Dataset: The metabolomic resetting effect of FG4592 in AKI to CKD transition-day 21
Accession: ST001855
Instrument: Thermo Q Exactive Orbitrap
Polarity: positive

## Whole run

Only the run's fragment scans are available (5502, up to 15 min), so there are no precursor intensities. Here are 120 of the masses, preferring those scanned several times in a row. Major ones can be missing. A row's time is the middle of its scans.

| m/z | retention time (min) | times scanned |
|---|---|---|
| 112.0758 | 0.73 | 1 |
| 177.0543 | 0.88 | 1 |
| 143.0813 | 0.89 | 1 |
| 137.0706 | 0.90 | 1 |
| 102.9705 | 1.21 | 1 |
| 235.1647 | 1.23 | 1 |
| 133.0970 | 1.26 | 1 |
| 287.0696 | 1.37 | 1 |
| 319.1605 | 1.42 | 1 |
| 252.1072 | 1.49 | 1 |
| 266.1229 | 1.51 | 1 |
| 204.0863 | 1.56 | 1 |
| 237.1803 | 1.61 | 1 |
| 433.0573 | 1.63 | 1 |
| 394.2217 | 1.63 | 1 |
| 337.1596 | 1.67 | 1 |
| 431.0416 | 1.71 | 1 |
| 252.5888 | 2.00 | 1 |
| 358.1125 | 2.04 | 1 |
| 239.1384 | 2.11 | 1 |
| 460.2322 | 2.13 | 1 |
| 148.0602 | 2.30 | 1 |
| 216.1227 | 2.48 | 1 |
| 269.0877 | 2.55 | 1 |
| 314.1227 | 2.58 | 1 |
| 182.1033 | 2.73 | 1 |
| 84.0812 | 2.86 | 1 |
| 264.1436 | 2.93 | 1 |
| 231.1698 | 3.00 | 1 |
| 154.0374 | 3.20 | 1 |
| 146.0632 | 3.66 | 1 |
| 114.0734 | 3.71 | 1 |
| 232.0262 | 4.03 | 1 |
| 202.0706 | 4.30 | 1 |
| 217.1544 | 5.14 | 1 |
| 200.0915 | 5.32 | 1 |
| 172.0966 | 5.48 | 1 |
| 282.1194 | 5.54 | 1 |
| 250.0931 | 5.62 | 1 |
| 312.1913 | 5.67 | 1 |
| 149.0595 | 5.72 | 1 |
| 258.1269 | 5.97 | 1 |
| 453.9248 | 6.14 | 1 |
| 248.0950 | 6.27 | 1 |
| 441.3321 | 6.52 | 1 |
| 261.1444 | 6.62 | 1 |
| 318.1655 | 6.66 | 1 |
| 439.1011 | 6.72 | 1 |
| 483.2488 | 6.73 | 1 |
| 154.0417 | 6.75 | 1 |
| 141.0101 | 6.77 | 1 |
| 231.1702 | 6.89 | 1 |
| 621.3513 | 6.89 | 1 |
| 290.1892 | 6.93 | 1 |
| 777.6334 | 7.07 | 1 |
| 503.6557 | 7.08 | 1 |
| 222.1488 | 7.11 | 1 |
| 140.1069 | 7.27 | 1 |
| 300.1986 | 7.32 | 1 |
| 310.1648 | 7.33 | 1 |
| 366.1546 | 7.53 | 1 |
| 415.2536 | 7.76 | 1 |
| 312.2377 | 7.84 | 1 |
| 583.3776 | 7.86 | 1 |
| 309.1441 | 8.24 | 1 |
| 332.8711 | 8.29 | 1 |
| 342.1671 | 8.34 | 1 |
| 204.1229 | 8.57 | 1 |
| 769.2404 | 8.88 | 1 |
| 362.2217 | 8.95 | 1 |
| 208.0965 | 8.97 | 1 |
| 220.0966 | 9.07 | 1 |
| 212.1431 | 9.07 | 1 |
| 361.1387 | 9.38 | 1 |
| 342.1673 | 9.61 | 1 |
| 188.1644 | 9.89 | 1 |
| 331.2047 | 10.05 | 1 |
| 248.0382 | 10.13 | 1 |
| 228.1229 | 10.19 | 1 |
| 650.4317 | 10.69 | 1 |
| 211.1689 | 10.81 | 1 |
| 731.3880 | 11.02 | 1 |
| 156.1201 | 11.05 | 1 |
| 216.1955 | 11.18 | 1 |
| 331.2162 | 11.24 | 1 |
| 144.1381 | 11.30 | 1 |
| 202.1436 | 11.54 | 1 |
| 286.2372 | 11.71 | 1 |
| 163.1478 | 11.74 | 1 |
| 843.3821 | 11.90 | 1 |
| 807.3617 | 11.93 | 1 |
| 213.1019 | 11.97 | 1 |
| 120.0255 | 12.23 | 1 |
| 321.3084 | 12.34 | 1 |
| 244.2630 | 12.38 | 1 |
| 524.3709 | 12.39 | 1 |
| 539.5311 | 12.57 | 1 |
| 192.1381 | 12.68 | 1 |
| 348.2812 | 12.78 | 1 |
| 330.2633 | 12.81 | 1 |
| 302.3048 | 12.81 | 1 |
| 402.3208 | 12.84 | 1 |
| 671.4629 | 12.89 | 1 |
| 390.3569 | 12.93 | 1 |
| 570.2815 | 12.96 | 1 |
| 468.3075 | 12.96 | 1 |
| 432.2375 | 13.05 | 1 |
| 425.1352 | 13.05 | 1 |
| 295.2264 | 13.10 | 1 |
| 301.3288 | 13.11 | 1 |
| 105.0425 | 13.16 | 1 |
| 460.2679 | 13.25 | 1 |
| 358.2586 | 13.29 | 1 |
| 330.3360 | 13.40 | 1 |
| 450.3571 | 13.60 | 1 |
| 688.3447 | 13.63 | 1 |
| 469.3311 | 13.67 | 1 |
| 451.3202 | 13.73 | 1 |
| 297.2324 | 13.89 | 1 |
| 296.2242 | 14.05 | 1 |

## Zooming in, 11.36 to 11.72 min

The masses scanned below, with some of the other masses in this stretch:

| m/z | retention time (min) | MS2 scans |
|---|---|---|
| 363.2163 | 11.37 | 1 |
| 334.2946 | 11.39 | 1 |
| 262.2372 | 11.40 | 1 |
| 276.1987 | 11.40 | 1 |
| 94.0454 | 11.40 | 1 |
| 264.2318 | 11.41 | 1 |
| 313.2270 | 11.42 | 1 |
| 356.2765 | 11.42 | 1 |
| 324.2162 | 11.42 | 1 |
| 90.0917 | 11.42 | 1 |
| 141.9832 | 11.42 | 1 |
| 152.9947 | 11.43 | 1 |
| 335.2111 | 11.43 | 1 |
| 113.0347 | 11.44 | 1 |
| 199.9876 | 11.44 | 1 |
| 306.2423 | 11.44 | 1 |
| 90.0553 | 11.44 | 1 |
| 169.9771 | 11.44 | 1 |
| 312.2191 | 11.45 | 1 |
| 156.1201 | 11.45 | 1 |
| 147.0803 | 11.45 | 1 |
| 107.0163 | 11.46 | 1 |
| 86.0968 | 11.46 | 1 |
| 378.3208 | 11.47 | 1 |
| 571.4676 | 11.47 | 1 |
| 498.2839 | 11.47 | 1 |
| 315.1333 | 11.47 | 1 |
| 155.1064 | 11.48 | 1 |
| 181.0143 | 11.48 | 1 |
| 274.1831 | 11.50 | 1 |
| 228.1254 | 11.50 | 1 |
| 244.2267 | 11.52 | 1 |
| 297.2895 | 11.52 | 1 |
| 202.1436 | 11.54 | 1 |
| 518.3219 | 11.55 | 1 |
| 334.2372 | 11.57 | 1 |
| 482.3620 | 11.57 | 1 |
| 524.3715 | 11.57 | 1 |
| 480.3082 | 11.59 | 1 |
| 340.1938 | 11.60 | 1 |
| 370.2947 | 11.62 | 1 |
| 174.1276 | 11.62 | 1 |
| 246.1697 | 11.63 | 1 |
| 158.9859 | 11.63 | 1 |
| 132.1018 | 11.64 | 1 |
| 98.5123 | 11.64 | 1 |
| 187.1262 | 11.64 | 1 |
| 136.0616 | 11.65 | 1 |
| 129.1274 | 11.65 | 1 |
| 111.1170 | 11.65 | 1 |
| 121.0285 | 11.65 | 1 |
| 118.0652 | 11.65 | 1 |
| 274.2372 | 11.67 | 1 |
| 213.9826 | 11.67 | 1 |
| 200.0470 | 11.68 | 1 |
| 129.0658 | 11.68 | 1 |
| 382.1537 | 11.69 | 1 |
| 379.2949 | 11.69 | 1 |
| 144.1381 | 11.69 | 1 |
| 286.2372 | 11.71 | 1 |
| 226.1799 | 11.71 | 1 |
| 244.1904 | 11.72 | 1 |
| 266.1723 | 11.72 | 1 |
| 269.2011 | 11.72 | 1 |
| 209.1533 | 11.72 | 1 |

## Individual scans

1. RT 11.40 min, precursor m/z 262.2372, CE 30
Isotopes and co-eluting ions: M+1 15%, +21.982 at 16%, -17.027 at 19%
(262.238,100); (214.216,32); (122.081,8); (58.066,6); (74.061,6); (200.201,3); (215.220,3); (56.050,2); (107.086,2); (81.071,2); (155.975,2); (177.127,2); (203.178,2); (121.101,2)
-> Assigned product ions: 214.216 C13H28NO+, 122.081 C4H12NO3+. [M+H]+ of C14H31NO3; a weak lead is N,N-bis(2-hydroxyethyl)decan-1-amine oxide, CCCCCCCCCC[N+]([O-])(CCO)CCO or something close to it.

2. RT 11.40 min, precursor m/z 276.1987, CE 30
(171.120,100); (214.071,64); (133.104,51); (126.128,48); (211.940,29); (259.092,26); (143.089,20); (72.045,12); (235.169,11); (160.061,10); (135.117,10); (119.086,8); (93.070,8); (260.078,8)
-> By mass alone: 126.128 C8H16N+, 72.045 C3H6NO+.

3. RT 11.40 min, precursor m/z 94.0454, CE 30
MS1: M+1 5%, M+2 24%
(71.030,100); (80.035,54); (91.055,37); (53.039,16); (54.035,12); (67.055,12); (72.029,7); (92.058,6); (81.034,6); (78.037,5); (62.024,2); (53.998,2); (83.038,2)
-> Unassigned.

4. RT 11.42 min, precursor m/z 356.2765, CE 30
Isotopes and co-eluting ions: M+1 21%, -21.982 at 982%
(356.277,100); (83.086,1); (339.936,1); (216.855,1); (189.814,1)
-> Ion formula C18H39NNaO4+; adduct and structure open. Another ion of the same compound would help confirm this.

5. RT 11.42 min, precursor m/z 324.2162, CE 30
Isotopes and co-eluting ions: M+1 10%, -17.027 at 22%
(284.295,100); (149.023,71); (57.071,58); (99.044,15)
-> Best ion formula, uncertain: C18H30NO4+.

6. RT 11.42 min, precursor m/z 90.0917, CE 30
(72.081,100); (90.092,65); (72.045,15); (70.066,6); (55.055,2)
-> Neutral losses: H2O to 72.081. Likely Dimethylethanolamine, CN(C)CCO (C4H11NO, [M+H]+). Likely class: Organonitrogen compounds. The spectrum may be mixed.
Ranked candidates for C4H11NO [M+H]+: Dimethylethanolamine, CN(C)CCO 0.76; not listed 0.24

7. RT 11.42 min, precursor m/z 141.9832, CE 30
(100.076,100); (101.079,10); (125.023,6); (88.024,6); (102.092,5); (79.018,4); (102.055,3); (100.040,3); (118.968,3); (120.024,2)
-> No annotation. The spectrum may be mixed.

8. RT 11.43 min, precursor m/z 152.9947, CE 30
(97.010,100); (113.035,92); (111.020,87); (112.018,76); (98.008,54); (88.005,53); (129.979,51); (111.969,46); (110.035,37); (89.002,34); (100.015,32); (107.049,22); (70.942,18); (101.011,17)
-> Unknown. The spectrum may be mixed.

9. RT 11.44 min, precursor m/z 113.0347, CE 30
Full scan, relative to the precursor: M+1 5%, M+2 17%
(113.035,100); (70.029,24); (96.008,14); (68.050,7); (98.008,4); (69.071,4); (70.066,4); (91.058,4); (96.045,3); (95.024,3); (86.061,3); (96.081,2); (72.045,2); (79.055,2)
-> Neutral losses: NH3 to 96.008, H2O to 95.024, HNCO to 70.029. [M+H]+ of C4H4N2O2; a weak lead is Uracil, O=c1cc[nH]c(=O)[nH]1 or something close to it.
Ranked candidates for C4H4N2O2 [M+H]+: Uracil, O=c1cc[nH]c(=O)[nH]1 0.37; not listed 0.63

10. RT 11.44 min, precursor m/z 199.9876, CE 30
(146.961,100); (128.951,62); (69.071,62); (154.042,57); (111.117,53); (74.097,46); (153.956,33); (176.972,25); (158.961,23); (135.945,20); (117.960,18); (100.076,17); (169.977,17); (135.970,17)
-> Reads as iron adduct ion (FeC5H8N2O3+). The spectrum may be mixed.

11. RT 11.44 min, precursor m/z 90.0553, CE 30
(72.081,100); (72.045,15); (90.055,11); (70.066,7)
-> Ion formula C3H8NO2+; adduct and structure open. Much of the strong signal is not assigned to this ion. The spectrum may be mixed.

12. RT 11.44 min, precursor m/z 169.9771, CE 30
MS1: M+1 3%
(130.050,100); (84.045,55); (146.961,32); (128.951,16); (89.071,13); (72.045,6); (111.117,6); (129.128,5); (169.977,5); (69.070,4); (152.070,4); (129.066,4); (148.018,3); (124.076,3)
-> Reads as iron adduct ion (FeC4H6N2O2+).

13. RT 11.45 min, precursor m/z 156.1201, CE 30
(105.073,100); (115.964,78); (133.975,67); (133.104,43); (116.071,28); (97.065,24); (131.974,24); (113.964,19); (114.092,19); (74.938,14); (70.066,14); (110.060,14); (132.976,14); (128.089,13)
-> Unassigned. The spectrum may be mixed.

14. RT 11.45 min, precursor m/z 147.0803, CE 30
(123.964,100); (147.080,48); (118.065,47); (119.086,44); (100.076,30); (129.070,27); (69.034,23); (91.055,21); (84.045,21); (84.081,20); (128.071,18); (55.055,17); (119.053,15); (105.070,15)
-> Neutral losses: CO to 119.086. By mass alone: 129.070 C10H9+, 119.086 C9H11+, 118.065 C8H8N+, 91.055 C7H7+, 69.034 C4H5O+. Possible markers: 91.055 (benzyl or tropylium). The spectrum may be mixed.

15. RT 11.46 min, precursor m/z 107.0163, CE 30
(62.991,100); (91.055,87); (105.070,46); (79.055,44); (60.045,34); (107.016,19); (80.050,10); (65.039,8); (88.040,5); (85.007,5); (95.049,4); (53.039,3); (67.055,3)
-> No annotation. The spectrum may be mixed.

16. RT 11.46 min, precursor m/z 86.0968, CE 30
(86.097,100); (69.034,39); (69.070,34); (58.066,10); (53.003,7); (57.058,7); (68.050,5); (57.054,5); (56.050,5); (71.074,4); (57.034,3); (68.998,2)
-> Neutral losses: NH3 to 69.070, C2H4 to 58.066. Fragment formulas: 69.070 C5H9+, 58.066 C3H8N+. C5H12N+; most likely C5H11N as [M+H]+. No structure assigned.

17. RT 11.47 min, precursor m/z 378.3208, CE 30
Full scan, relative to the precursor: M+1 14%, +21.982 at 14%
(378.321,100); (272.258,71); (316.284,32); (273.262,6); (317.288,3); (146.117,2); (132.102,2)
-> [M+H]+ of C20H43NO5; probably CCCCCCCCCCN(CCOCCO)CCOCCOCCO or a near isomer. Likely class: Organonitrogen compounds.

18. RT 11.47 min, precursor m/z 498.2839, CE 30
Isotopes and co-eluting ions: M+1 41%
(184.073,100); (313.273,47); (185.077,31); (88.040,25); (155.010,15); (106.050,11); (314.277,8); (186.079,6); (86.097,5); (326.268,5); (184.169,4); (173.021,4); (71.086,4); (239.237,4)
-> A weak lead: LPS 16:0, C22H44NO9P, [M+H]+.

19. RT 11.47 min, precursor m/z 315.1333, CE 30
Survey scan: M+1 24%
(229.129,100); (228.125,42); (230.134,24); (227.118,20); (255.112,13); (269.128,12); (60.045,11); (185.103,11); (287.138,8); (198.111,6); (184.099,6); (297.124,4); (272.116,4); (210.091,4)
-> Neutral losses: CH2O2 to 269.128, C2H4O2 to 255.112. Ion formula C17H19N2O4+; adduct and structure open. This scan alone may not settle the call.

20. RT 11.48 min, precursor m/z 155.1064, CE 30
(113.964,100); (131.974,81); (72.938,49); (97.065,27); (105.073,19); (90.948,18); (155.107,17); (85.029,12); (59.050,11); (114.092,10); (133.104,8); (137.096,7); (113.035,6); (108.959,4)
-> C9H15O2+; most likely C9H14O2 as [M+H]+. No structure assigned. Much of the strong signal is not assigned to this ion. The spectrum may be mixed.

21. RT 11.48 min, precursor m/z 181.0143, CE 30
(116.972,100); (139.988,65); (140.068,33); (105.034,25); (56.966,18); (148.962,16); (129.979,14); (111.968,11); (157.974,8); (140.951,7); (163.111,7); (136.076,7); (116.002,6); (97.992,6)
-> Reads as nickel adduct ion (NiC6H9N3+). The spectrum may be mixed.

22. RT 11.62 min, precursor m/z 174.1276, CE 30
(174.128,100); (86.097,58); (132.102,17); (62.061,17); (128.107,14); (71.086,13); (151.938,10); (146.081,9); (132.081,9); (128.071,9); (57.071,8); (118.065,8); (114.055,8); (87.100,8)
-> Best ion formula, uncertain: C12H16N+. The spectrum may be mixed.

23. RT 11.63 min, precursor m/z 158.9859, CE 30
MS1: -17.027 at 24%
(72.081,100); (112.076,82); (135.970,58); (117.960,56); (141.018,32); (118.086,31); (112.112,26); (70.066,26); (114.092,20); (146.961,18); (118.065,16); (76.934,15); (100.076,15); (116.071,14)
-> No confident match or formula.

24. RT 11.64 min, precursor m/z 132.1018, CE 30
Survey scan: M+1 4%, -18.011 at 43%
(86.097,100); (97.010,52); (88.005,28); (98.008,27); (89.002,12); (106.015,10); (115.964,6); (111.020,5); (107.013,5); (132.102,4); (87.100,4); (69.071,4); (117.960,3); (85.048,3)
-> Neutral losses: CH2O2 to 86.097. [M+H]+ of C6H13NO2; a weak lead is Leucine, CC(C)CC(N)C(=O)O or something close to it. Much of the strong signal is not assigned to this ion.

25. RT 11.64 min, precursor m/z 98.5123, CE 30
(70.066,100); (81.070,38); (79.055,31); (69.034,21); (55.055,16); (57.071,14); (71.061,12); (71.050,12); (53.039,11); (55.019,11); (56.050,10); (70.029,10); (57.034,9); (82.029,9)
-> No confident match or formula.

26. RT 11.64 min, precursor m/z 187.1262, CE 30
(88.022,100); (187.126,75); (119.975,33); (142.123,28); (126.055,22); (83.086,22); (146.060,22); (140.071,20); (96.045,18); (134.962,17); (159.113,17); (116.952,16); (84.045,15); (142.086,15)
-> By mass alone: 83.086 C6H11+. The spectrum may be mixed.

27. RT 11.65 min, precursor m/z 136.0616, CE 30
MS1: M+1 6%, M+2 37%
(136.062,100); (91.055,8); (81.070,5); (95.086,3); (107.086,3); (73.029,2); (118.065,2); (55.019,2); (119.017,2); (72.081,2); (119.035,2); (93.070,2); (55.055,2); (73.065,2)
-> Neutral losses: NH3 to 119.035. Best ion formula, uncertain: C5H6N5+.

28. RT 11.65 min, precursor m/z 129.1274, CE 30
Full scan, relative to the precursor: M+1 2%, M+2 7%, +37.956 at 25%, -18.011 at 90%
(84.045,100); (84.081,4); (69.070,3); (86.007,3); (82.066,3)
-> Best ion formula, uncertain: C8H17O+. Another ion of the same compound would help confirm this. Much of the strong signal is not assigned to this ion.

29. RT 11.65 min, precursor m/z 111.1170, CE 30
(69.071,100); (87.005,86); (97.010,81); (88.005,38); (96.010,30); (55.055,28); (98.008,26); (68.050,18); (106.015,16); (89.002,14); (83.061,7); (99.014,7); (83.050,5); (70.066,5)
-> Neutral losses: C3H6 to 69.071. Assigned ions: 69.071 C5H9+, 55.055 C4H7+. Best ion formula, uncertain: C8H15+. Much of the strong signal is not assigned to this ion. The spectrum may be mixed.

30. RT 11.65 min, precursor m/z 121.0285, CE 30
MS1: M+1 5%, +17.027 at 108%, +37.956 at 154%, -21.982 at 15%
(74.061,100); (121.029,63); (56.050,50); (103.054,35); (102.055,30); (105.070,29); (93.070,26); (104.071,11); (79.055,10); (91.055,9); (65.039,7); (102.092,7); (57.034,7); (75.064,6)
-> Best ion formula, uncertain: C7H5O2+. This spectrum alone may not be enough to confirm it.

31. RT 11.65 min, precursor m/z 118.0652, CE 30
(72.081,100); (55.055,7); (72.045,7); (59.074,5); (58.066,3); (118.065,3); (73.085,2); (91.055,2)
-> Ion formula C8H8N+; adduct and structure open. Much of the strong signal is not assigned to this ion. The spectrum may be mixed.

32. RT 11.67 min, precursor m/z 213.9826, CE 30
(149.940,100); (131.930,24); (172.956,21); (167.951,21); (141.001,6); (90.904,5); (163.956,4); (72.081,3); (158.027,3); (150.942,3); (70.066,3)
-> Reads as inorganic or metal-containing ion.

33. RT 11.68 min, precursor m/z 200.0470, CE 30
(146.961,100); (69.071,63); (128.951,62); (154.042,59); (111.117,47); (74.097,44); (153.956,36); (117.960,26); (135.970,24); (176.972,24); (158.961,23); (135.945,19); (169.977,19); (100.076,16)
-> Neutral losses: CH2O2 to 154.042. C9H11ClNO2+; most likely C9H10ClNO2 as [M+H]+. No structure assigned. Much of the strong signal is not assigned to this ion. The spectrum may be mixed.

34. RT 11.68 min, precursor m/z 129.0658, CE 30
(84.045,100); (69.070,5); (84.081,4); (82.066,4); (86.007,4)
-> Neutral losses: CH3NO to 84.045. Likely Glutamine, NC(=O)CCC(N)C(=O)O (C5H10N2O3, [M+H-H2O]+). Likely class: Carboxylic acids and derivatives. The spectrum may be mixed.
Ranked candidates for C5H10N2O3 [M+H-H2O]+: Glutamine, NC(=O)CCC(N)C(=O)O 0.86; not listed 0.14

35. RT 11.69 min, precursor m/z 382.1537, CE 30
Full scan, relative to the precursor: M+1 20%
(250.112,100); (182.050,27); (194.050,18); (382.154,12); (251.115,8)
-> Neutral losses: C5H8O4 to 250.112. Likely CSc1nc(NCC=C(C)C)c2ncn(C3OC(CO)C(O)C3O)c2n1 (C16H23N5O4S, [M+H]+). Likely class: Purine nucleosides.
Ranked candidates for C16H23N5O4S [M+H]+: CSc1nc(NCC=C(C)C)c2ncn(C3OC(CO)C(O)C3O)c2n1 0.75; not listed 0.25

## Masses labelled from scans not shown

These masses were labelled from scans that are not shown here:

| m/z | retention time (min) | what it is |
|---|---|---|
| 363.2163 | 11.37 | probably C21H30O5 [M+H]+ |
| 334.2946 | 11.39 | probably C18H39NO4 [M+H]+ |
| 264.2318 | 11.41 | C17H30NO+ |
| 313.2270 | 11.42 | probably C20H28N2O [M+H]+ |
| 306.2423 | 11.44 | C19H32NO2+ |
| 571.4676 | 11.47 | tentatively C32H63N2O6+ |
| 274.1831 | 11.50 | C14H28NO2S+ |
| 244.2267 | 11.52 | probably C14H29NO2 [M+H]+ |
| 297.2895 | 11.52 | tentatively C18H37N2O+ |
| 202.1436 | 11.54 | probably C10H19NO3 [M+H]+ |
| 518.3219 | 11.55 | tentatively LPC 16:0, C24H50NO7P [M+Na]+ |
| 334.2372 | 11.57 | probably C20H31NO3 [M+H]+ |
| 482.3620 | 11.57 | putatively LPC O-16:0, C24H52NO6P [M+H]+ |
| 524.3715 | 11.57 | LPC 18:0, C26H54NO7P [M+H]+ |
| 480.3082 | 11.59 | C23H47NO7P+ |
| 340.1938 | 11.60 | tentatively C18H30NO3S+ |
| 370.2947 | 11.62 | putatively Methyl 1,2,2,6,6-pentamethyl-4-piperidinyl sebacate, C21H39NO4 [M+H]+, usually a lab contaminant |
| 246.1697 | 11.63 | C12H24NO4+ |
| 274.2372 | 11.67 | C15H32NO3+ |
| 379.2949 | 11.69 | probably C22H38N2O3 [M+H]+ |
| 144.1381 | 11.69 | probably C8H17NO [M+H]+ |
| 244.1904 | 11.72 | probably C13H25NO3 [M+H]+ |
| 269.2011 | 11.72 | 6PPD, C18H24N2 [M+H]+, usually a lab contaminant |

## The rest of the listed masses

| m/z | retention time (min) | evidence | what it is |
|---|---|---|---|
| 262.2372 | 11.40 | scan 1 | tentatively N,N-bis(2-hydroxyethyl)decan-1-amine oxide or an isomer, C14H31NO3 [M+H]+, usually a lab contaminant |
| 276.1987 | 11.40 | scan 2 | unknown |
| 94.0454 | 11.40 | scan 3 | unknown |
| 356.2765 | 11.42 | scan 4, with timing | probably [M+Na]+ of the molecule that gives 334.2946 (C18H39NO4) |
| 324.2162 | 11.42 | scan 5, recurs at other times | tentatively C18H30NO4+ (perhaps background, or a peak's tail) |
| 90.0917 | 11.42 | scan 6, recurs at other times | likely Dimethylethanolamine, C4H11NO [M+H]+ (the spectrum may be mixed) (perhaps background, or a peak's tail) |
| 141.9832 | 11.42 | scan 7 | unknown |
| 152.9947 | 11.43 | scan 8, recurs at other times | unknown (perhaps background, or a peak's tail) |
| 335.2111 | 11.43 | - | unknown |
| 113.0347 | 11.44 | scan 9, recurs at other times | tentatively Uracil or an isomer, C4H4N2O2 [M+H]+ (perhaps background, or a peak's tail) |
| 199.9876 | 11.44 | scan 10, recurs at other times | probably an iron adduct ion (perhaps background, or a peak's tail) |
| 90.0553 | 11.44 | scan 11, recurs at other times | probably C3H8NO2+ (the spectrum may be mixed) (perhaps background, or a peak's tail) |
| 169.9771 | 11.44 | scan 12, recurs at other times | probably an iron adduct ion (perhaps background, or a peak's tail) |
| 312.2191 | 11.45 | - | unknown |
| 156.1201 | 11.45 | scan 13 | unknown |
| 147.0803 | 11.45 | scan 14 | unknown |
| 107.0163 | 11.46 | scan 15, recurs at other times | unknown (perhaps background, or a peak's tail) |
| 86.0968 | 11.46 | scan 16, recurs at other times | probably C5H11N [M+H]+ (perhaps background, or a peak's tail) |
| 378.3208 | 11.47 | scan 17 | likely CCCCCCCCCCN(CCOCCO)CCOCCOCCO or an isomer, C20H43NO5 [M+H]+, usually a lab contaminant |
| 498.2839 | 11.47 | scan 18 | tentatively LPS 16:0, C22H44NO9P [M+H]+ |
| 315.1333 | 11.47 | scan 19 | probably C17H19N2O4+ |
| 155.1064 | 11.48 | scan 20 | probably C9H14O2 [M+H]+ (the spectrum may be mixed) |
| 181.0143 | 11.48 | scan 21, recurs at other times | probably a nickel adduct ion (perhaps background, or a peak's tail) |
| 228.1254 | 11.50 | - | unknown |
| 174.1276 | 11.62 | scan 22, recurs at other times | tentatively C12H16N+ (the spectrum may be mixed) (perhaps background, or a peak's tail) |
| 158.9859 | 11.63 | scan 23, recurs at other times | unknown (perhaps background, or a peak's tail) |
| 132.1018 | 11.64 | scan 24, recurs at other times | tentatively Leucine or an isomer, C6H13NO2 [M+H]+ (the spectrum may be mixed) (perhaps background, or a peak's tail) |
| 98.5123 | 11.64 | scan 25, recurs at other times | unknown (perhaps background, or a peak's tail) |
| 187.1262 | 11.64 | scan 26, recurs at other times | unknown (perhaps background, or a peak's tail) |
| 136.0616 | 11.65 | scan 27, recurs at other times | tentatively C5H6N5+ (perhaps background, or a peak's tail) |
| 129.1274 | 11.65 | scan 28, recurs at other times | tentatively C8H17O+ (the spectrum may be mixed) (perhaps background, or a peak's tail) |
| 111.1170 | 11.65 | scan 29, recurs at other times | tentatively C8H15+ (the spectrum may be mixed) (perhaps background, or a peak's tail) |
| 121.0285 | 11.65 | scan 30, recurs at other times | tentatively C7H5O2+ (perhaps background, or a peak's tail) |
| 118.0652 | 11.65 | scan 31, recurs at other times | probably C8H8N+ (the spectrum may be mixed) (perhaps background, or a peak's tail) |
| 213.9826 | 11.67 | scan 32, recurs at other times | probably an inorganic or metal-containing ion (perhaps background, or a peak's tail) |
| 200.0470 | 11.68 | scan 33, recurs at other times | probably C9H10ClNO2 [M+H]+ (the spectrum may be mixed) (perhaps background, or a peak's tail) |
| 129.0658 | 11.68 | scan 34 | likely Glutamine, C5H10N2O3 [M+H-H2O]+ (the spectrum may be mixed) |
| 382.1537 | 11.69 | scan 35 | likely CSc1nc(NCC=C(C)C)c2ncn(C3OC(CO)C(O)C3O)c2n1, C16H23N5O4S [M+H]+ |
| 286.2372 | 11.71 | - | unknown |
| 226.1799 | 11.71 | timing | probably [M+H-H2O]+ of the molecule that gives 244.1904 (C13H25NO3) |
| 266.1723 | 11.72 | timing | probably [M+Na]+ of the molecule that gives 244.1904 (C13H25NO3) |
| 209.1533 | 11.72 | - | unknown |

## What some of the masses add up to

- At 11.39 min, 2 masses probably come from one molecule, C18H39NO4: 334.2946 [M+H]+ and 356.2765 [M+Na]+.
- At 11.72 min, 3 masses probably come from one molecule, C13H25NO3: 244.1904 [M+H]+, 266.1723 [M+Na]+ and 226.1799 [M+H-H2O]+.